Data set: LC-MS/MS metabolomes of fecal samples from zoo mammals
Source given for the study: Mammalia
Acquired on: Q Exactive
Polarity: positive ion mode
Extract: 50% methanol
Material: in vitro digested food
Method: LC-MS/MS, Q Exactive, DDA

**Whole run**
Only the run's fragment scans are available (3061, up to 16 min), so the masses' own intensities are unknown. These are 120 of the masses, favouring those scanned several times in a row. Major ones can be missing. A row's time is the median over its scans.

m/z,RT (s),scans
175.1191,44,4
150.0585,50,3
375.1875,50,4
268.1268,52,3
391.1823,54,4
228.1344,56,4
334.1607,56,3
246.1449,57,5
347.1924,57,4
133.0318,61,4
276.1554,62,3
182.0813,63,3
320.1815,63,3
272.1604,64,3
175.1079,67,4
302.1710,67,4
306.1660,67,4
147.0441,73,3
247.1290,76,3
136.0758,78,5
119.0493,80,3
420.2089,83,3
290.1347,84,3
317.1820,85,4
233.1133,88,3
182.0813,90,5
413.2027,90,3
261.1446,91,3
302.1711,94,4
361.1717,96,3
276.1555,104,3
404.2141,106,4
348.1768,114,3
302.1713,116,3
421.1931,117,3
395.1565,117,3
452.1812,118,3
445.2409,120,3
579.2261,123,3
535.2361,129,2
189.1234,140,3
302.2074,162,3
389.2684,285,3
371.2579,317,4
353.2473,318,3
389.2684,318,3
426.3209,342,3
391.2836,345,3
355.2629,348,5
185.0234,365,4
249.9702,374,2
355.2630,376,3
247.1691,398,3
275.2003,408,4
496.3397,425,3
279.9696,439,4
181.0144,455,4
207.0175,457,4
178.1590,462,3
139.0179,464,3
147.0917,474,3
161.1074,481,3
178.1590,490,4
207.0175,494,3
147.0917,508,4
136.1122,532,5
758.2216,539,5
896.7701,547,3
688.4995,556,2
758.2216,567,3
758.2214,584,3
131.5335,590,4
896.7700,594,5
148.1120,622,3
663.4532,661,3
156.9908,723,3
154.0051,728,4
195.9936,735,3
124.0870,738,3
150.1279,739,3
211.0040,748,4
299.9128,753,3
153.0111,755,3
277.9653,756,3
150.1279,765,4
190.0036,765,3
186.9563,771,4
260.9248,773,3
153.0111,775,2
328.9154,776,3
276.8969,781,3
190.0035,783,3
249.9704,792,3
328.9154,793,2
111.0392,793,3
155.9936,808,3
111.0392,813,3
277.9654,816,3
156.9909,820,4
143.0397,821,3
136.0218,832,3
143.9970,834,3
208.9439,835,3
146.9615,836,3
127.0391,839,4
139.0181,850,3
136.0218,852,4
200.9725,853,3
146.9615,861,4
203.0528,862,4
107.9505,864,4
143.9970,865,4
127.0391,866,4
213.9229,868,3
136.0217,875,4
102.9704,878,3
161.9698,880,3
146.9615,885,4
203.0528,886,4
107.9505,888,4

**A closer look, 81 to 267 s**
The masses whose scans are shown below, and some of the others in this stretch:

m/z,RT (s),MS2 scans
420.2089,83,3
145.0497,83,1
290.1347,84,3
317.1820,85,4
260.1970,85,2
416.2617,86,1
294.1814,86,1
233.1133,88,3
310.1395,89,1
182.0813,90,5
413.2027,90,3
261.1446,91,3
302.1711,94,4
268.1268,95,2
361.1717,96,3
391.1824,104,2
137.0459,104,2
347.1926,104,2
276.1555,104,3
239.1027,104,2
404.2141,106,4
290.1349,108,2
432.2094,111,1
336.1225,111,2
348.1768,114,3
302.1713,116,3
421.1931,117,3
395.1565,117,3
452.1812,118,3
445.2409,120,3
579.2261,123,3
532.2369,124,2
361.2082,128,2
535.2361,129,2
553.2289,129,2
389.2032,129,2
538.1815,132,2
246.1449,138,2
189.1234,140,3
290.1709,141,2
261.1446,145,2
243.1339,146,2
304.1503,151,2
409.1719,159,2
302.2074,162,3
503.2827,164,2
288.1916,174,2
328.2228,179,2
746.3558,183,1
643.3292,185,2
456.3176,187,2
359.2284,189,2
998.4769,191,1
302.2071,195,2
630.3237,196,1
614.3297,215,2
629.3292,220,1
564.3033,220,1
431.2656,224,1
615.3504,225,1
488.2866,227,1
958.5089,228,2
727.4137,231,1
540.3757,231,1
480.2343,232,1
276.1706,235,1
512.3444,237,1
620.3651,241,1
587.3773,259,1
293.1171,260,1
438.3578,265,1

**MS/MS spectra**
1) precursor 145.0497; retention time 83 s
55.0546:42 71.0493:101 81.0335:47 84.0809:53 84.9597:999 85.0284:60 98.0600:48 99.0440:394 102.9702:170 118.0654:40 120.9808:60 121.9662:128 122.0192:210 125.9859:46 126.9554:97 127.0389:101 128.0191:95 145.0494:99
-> Ion formula probably C6H9O4+. Much of the strong signal is not assigned to this ion.

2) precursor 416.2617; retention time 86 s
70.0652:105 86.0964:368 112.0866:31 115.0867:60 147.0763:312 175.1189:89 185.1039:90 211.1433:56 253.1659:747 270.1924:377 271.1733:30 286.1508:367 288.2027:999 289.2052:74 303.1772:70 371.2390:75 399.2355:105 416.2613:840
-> Tentatively Ile-Arg-Gln, CCC(C)C(N)C(=O)NC(CCCN=C(N)N)C(=O)NC(CCC(N)=O)C(=O)O or a related isomer (C17H33N7O5, [M+H]+).
Peaks:
416.2613 C17H34N7O5+ precursor
399.2355 C17H31N6O5+ loss of NH3
371.2390 C16H31N6O4+ loss of CH3NO
303.1772 C11H23N6O4+
288.2027 C12H26N5O3+
286.1508 C11H20N5O4+
270.1924 C12H24N5O2+
253.1659 C12H21N4O2+
211.1433 C11H19N2O2+
185.1039 C7H13N4O2+
175.1189 C6H15N4O2+
147.0763 C5H11N2O3+
115.0867 C5H11N2O+
86.0964 C5H12N+
70.0652 C4H8N+

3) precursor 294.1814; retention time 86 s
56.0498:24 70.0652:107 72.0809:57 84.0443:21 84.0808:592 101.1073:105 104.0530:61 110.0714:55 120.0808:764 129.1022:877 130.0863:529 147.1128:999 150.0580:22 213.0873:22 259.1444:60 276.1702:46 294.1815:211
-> [M+H]+ of C15H23N3O3; probably phenylalanyllysine, NCCCCC(NC(=O)C(N)Cc1ccccc1)C(=O)O or a near isomer. Class: Carboxylic acids and derivatives.
Peaks:
294.1815 C15H24N3O3+ precursor
276.1702 C15H22N3O2+ loss of H2O
259.1444 C15H19N2O2+ loss of H2O + NH3
147.1128 C6H15N2O2+
130.0863 C6H12NO2+
129.1022 C6H13N2O+
120.0808 C8H10N+
110.0714 C5H8N3+
101.1073 C5H13N2+
84.0808 C5H10N+
72.0809 C4H10N+
70.0652 C4H8N+

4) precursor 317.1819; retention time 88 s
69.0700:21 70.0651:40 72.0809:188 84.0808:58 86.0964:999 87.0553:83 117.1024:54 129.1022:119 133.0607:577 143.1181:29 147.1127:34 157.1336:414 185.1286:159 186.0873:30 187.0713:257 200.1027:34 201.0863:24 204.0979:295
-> Tentatively Ile-Ala-Asn, CCC(C)C(N)C(=O)NC(C)C(=O)NC(CC(N)=O)C(=O)O or a related isomer (C13H24N4O5, [M+H]+). Class: Polypeptides.
Candidates for C13H24N4O5 [M+H]+, with the chance of each:
Ile-Ala-Asn, CCC(C)C(N)C(=O)NC(C)C(=O)NC(CC(N)=O)C(=O)O (0.41)
none of these (0.59)
Peaks:
204.0979 C7H14N3O4+
187.0713 C7H11N2O4+
185.1286 C9H17N2O2+
157.1336 C8H17N2O+
133.0607 C4H9N2O3+
129.1022 C6H13N2O+
117.1024 C5H13N2O+
87.0553 C3H7N2O+
86.0964 C5H12N+
84.0808 C5H10N+
72.0809 C4H10N+
70.0651 C4H8N+

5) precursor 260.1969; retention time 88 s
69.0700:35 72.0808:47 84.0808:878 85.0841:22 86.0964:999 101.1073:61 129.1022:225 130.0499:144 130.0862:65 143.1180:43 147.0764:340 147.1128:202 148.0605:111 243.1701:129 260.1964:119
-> Likely formula C12H25N3O3 ([M+H]+, ion C12H26N3O3+). Class: Carboxylic acids and derivatives.
Candidates for C12H25N3O3 [M+H]+, with the chance of each:
Lysyl-Isoleucine, CCC(C)C(NC(=O)C(N)CCCCN)C(=O)O (0.09)
isoleucyl-lysine, CCC(C)C(N)C(=O)NC(CCCCN)C(=O)O (0.05)
H-Lys-Leu-OH, CC(C)CC(NC(=O)C(N)CCCCN)C(=O)O (0.05)
6-amino-2-(2-aminohexanoylamino)hexanoic acid, CCCCC(N)C(=O)NC(CCCCN)C(=O)O (0.03)
none of these (0.78)
Peaks:
260.1964 C12H26N3O3+ precursor
243.1701 C12H23N2O3+ loss of NH3
147.1128 C6H15N2O2+
147.0764 C5H11N2O3+
143.1180 C7H15N2O+
130.0862 C6H12NO2+
130.0499 C5H8NO3+
129.1022 C6H13N2O+
101.1073 C5H13N2+
86.0964 C5H12N+
84.0808 C5H10N+
72.0808 C4H10N+

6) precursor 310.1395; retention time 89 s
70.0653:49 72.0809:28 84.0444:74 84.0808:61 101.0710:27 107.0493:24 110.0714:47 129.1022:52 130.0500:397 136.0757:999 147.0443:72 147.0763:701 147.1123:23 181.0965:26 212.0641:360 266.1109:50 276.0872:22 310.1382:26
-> [M+H]+ of C14H19N3O5; probably tyrosylglutamine, NC(=O)CCC(NC(=O)C(N)Cc1ccc(O)cc1)C(=O)O or a near isomer. Class: Carboxylic acids and derivatives.
Peaks:
310.1382 C14H20N3O5+ precursor
147.0763 C5H11N2O3+
147.0443 C9H7O2+
136.0757 C8H10NO+
130.0500 C5H8NO3+
129.1022 C6H13N2O+
110.0714 C5H8N3+
84.0808 C5H10N+
84.0444 C4H6NO+
70.0653 C4H8N+

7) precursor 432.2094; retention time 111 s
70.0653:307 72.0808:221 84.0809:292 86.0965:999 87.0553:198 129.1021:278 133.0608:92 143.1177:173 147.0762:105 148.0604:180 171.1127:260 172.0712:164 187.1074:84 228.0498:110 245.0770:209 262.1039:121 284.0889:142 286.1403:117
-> Likely formula C17H29N5O8 ([M+H]+, ion C17H30N5O8+). Class: Polypeptides. This scan alone may not settle the call.
Peaks:
286.1403 C12H20N3O5+
284.0889 C13H16O7+•
262.1039 C9H16N3O6+
245.0770 C9H13N2O6+
228.0498 C9H10NO6+
187.1074 C8H15N2O3+
172.0712 C6H10N3O3+
171.1127 C8H15N2O2+
148.0604 C5H10NO4+
147.0762 C5H11N2O3+
143.1177 C7H15N2O+
133.0608 C4H9N2O3+
129.1021 C6H13N2O+
87.0553 C3H7N2O+
86.0965 C5H12N+
84.0809 C5H10N+
72.0808 C4H10N+
70.0653 C4H8N+

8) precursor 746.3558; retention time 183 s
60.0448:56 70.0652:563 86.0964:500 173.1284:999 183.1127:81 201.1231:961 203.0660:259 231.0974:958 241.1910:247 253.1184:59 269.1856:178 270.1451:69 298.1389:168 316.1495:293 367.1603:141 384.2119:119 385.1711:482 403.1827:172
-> Fragments with one fitting formula: 173.1284 C8H17N2O2+, 86.0964 C5H12N+, 70.0652 C4H8N+, 60.0448 C2H6NO+. Commonly read as 86.0964 (leucine or isoleucine immonium), 70.0652 (proline immonium), though other structures fit. Ranked ion formulas (unconfirmed): C30H56N3O18+, score 0.10. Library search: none.

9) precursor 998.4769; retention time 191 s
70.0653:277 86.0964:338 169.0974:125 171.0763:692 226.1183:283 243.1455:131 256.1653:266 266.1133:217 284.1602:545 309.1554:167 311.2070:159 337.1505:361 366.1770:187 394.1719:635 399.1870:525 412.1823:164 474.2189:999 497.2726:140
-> Fragments with one fitting formula: 171.0763 C7H11N2O3+, 169.0974 C8H13N2O2+, 86.0964 C5H12N+, 70.0653 C4H8N+. Commonly read as 86.0964 (leucine or isoleucine immonium), 70.0653 (proline immonium), though other structures fit. Formula: undetermined. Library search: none.

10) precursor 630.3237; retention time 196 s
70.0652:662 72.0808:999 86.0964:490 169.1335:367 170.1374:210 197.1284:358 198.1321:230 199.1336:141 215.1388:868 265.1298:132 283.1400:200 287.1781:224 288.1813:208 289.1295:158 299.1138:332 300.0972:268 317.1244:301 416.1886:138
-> Likely formula C30H43N7O8 ([M+H]+, ion C30H44N7O8+). This scan alone may not settle the call.
Peaks:
416.1886 C15H26N7O7+
317.1244 C15H17N4O4+
300.0972 C15H14N3O4+
299.1138 C15H15N4O3+
289.1295 C14H17N4O3+
283.1400 C12H19N4O4+
265.1298 C12H17N4O3+
215.1388 C10H19N2O3+
199.1336 C11H19O3+
197.1284 C10H17N2O2+
169.1335 C9H17N2O+
86.0964 C5H12N+
72.0808 C4H10N+
70.0652 C4H8N+

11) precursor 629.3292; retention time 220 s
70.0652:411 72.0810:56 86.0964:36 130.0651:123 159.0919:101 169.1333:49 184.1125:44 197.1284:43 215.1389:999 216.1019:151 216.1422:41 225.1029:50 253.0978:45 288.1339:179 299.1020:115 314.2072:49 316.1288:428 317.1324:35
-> Ion formula probably C31H45N6O8+.
Peaks:
316.1288 C16H18N3O4+
314.2072 C15H28N3O4+
299.1020 C16H15N2O4+
288.1339 C15H18N3O3+
253.0978 C15H13N2O2+
225.1029 C14H13N2O+
216.1019 C13H14NO2+
215.1389 C10H19N2O3+
197.1284 C10H17N2O2+
184.1125 C13H14N+
169.1333 C9H17N2O+
159.0919 C10H11N2+
130.0651 C9H8N+
72.0810 C4H10N+
70.0652 C4H8N+

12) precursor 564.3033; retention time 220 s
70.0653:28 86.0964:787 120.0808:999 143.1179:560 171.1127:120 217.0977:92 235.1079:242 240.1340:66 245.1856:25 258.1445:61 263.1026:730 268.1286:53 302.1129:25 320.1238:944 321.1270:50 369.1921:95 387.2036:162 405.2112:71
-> Likely formula C27H41N5O8 ([M+H]+, ion C27H42N5O8+).
Peaks:
369.1921 C20H25N4O3+
320.1238 C15H18N3O5+
268.1286 C12H18N3O4+
263.1026 C13H15N2O4+
258.1445 C11H20N3O4+
240.1340 C11H18N3O3+
235.1079 C12H15N2O3+
217.0977 C12H13N2O2+
171.1127 C8H15N2O2+
143.1179 C7H15N2O+
120.0808 C8H10N+
86.0964 C5H12N+

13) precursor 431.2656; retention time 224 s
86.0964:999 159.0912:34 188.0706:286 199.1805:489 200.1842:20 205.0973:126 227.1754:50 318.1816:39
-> Likely formula C23H34N4O4 ([M+H]+, ion C23H35N4O4+). Class: Polypeptides.
Candidates for C23H34N4O4 [M+H]+, with the chance of each:
CC(C)CC(N)C(=O)NC(CC(C)C)C(=O)NC(Cc1c[nH]c2ccccc12)C(=O)O (0.17)
CCC(C)C(N)C(=O)NC(CC(C)C)C(=O)NC(Cc1c[nH]c2ccccc12)C(=O)O (0.12)
CCC(C)C(NC(=O)C(N)CC(C)C)C(=O)NC(Cc1c[nH]c2ccccc12)C(=O)O (0.10)
CCC(C)C(N)C(=O)NC(C(=O)NC(Cc1c[nH]c2ccccc12)C(=O)O)C(C)CC (0.08)
none of these (0.53)
Peaks:
227.1754 C12H23N2O2+
205.0973 C11H13N2O2+
199.1805 C11H23N2O+
188.0706 C11H10NO2+
86.0964 C5H12N+

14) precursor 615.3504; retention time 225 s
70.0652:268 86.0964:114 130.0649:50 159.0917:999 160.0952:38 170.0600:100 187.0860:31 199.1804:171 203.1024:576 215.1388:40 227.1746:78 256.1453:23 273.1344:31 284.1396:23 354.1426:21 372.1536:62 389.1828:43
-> Ion formula probably C31H47N6O7+.
Peaks:
389.1828 C19H25N4O5+
227.1746 C12H23N2O2+
215.1388 C10H19N2O3+
203.1024 C8H15N2O4+
199.1804 C11H23N2O+
170.0600 C11H8NO+
159.0917 C10H11N2+
130.0649 C9H8N+
86.0964 C5H12N+
70.0652 C4H8N+

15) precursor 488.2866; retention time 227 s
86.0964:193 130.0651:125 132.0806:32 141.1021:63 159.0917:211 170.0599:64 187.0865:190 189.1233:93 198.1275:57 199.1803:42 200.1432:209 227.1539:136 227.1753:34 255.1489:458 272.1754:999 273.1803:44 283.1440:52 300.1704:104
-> Likely formula C25H37N5O5 ([M+H]+, ion C25H38N5O5+). Class: Polypeptides.
Candidates for C25H37N5O5 [M+H]+, with the chance of each:
CC(C)CC(NC(=O)C(N)Cc1c[nH]c2ccccc12)C(=O)NC(CC(C)C)C(=O)NCC(=O)O (in silico) (0.06)
CCC(C)C(NC(=O)C(N)Cc1c[nH]c2ccccc12)C(=O)NC(CC(C)C)C(=O)NCC(=O)O (in silico) (0.05)
none of these (0.89)
Peaks:
300.1704 C17H22N3O2+
283.1440 C17H19N2O2+
272.1754 C16H22N3O+
255.1489 C16H19N2O+
227.1539 C15H19N2+
200.1432 C14H18N+
199.1803 C11H23N2O+
198.1275 C14H16N+
189.1233 C8H17N2O3+
187.0865 C11H11N2O+
170.0599 C11H8NO+
159.0917 C10H11N2+
141.1021 C7H13N2O+
130.0651 C9H8N+
86.0964 C5H12N+

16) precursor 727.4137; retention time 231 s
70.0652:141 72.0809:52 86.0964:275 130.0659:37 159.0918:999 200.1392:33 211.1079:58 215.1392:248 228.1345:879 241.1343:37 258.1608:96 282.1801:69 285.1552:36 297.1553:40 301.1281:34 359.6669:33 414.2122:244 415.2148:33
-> Likely formula C36H54N8O8 ([M+H]+, ion C36H55N8O8+).
Peaks:
258.1608 C15H20N3O+
228.1345 C10H18N3O3+
215.1392 C10H19N2O3+
211.1079 C10H15N2O3+
159.0918 C10H11N2+
86.0964 C5H12N+
72.0809 C4H10N+
70.0652 C4H8N+

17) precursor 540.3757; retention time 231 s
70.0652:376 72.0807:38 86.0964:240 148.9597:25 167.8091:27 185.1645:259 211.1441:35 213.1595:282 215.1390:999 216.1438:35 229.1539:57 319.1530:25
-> Ion formula C27H50N5O6+; adduct and structure open.
Peaks:
229.1539 C11H21N2O3+
215.1390 C10H19N2O3+
213.1595 C11H21N2O2+
185.1645 C10H21N2O+
86.0964 C5H12N+
70.0652 C4H8N+

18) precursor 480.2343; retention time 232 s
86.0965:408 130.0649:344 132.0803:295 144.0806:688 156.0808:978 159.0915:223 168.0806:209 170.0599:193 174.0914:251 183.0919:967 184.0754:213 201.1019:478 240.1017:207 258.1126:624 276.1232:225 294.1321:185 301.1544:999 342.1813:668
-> Likely formula C23H33N3O8 ([M+H]+, ion C23H34N3O8+). Class: Carboxylic acids and derivatives.
Peaks:
342.1813 C19H24N3O3+
301.1544 C17H21N2O3+
276.1232 C15H18NO4+
258.1126 C15H16NO3+
240.1017 C15H14NO2+
201.1019 C12H13N2O+
184.0754 C12H10NO+
183.0919 C12H11N2+
174.0914 C11H12NO+
170.0599 C11H8NO+
168.0806 C12H10N+
159.0915 C10H11N2+
156.0808 C11H10N+
144.0806 C10H10N+
132.0803 C9H10N+
130.0649 C9H8N+
86.0965 C5H12N+

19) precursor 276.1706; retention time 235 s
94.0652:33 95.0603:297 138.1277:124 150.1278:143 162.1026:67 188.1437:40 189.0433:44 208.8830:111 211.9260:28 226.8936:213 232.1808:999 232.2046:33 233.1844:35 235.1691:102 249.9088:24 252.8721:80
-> Ion formula C15H22N3O2+; adduct and structure open.
Candidates for C15H21N3O2 [M+H]+, with the chance of each:
CCCCCc1cccn1C(Cc1cnc[nH]1)C(=O)O (in silico) (0.12)
none of these (0.88)
Peaks:
232.1808 C14H22N3+ loss of CO2
162.1026 C9H12N3+
150.1278 C10H16N+
138.1277 C9H16N+
95.0603 C5H7N2+

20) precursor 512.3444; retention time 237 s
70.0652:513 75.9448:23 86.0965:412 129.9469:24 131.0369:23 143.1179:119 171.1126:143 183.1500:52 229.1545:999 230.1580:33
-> Ion formula C25H46N5O6+; adduct and structure open.
Peaks:
229.1545 C11H21N2O3+
183.1500 C10H19N2O+
171.1126 C8H15N2O2+
143.1179 C7H15N2O+
86.0965 C5H12N+
70.0652 C4H8N+

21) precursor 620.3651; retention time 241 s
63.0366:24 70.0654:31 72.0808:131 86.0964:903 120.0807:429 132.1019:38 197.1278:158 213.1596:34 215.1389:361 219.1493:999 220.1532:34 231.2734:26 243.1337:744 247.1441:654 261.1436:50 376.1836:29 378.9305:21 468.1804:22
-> Ion formula C31H50N5O8+; adduct and structure open.
Peaks:
261.1436 C11H21N2O5+
247.1441 C14H19N2O2+
243.1337 C11H19N2O4+
219.1493 C13H19N2O+
215.1389 C10H19N2O3+
197.1278 C10H17N2O2+
120.0807 C8H10N+
86.0964 C5H12N+
72.0808 C4H10N+

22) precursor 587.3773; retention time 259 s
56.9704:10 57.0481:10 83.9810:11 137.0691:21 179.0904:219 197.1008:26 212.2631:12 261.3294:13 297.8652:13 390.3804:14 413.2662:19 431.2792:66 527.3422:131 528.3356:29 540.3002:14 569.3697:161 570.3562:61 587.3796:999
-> Likely formula C30H52N4O6 ([M+Na]+, ion C30H52N4NaO6+).

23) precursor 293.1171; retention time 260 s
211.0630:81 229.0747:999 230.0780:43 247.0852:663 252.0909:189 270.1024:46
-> Ion formula C19H17O3+; adduct and structure open. This scan alone may not settle the call. Much of the strong signal is not assigned to this ion.

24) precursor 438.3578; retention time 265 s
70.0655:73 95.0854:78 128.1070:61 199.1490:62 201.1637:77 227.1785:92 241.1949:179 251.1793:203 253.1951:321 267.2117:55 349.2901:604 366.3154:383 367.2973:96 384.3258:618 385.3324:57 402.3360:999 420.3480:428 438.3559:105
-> Likely formula C26H47NO4 ([M+H]+, ion C26H48NO4+). Class: Steroids and steroid derivatives.
Candidates for C26H47NO4 [M+H]+, with the chance of each:
CC(CCC(O)CCN)C1CCC2C3C(O)CC4CC(O)CCC4(C)C3CC(O)C12C (in silico) (0.07)
CC(N)C(O)CCC(C)C1CCC2C3C(O)CC4CC(O)CCC4(C)C3CC(O)C12C (in silico) (0.05)
none of these (0.88)
Peaks:
438.3559 C26H48NO4+ precursor
420.3480 C26H46NO3+ loss of H2O
402.3360 C26H44NO2+ loss of 2 H2O
384.3258 C26H42NO+ loss of 3 H2O
366.3154 C26H40N+
227.1785 C17H23+
201.1637 C15H21+
199.1490 C15H19+
128.1070 C7H14NO+
95.0854 C7H11+
70.0655 C4H8N+

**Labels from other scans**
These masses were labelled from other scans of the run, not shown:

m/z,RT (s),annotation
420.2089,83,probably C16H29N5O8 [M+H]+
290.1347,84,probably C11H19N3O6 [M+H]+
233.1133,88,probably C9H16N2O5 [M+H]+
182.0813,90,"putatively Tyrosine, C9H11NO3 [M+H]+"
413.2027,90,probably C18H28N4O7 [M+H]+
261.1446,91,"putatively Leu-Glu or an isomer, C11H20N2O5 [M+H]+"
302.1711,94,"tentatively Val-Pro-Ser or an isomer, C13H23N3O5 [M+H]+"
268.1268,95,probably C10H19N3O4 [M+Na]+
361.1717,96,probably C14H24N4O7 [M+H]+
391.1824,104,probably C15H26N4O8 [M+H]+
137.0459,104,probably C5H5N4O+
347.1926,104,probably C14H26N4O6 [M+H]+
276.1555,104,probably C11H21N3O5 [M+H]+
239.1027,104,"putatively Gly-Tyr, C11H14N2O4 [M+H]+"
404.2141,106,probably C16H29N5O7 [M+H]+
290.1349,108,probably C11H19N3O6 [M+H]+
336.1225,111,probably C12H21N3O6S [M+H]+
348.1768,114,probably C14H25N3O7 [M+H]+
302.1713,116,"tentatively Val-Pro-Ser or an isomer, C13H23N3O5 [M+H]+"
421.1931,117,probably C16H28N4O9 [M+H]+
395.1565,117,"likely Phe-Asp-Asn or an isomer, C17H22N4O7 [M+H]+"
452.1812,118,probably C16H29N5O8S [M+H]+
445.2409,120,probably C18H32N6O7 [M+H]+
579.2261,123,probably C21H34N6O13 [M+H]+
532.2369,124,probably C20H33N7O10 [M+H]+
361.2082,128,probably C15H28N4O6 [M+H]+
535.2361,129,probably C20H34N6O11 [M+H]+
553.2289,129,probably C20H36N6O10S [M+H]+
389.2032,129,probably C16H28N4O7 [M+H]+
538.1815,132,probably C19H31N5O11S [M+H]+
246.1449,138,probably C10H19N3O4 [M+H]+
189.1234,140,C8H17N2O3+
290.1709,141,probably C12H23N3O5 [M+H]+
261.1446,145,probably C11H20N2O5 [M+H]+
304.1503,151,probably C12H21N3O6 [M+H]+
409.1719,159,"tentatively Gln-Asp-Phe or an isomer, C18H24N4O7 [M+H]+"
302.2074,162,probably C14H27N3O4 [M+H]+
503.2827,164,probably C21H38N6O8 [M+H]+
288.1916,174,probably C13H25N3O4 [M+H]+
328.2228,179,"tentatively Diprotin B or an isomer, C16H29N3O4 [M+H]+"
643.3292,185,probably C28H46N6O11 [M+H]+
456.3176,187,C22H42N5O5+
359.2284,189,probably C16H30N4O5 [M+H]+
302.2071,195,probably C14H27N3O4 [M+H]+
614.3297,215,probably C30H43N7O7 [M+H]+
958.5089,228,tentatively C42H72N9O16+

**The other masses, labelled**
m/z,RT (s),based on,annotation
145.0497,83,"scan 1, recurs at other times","tentatively C6H9O4+ (the spectrum may be mixed) (perhaps background, or a peak's tail)"
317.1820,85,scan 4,"tentatively Ile-Ala-Asn or an isomer, C13H24N4O5 [M+H]+"
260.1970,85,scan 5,probably C12H25N3O3 [M+H]+
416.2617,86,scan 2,"tentatively Ile-Arg-Gln or an isomer, C17H33N7O5 [M+H]+"
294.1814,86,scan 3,"likely phenylalanyllysine or an isomer, C15H23N3O3 [M+H]+"
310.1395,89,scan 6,"likely tyrosylglutamine or an isomer, C14H19N3O5 [M+H]+"
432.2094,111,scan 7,probably C17H29N5O8 [M+H]+
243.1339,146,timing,probably [M+H-H2O]+ of the molecule that gives 261.1446 (C11H20N2O5)
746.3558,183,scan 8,unknown
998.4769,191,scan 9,unknown
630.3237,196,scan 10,probably C30H43N7O8 [M+H]+
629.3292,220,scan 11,tentatively C31H45N6O8+
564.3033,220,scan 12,probably C27H41N5O8 [M+H]+
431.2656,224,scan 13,probably C23H34N4O4 [M+H]+
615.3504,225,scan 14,tentatively C31H47N6O7+
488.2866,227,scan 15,probably C25H37N5O5 [M+H]+
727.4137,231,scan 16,probably C36H54N8O8 [M+H]+
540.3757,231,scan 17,C27H50N5O6+
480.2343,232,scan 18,probably C23H33N3O8 [M+H]+
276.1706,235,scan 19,C15H22N3O2+
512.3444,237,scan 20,C25H46N5O6+
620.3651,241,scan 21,C31H50N5O8+
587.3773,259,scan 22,probably C30H52N4O6 [M+Na]+
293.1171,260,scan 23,probably C19H17O3+ (the spectrum may be mixed)
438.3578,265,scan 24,probably C26H47NO4 [M+H]+

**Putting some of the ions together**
- At 145 s, 2 masses probably come from one molecule, C11H20N2O5: 261.1446 [M+H]+ and 243.1339 [M+H-H2O]+.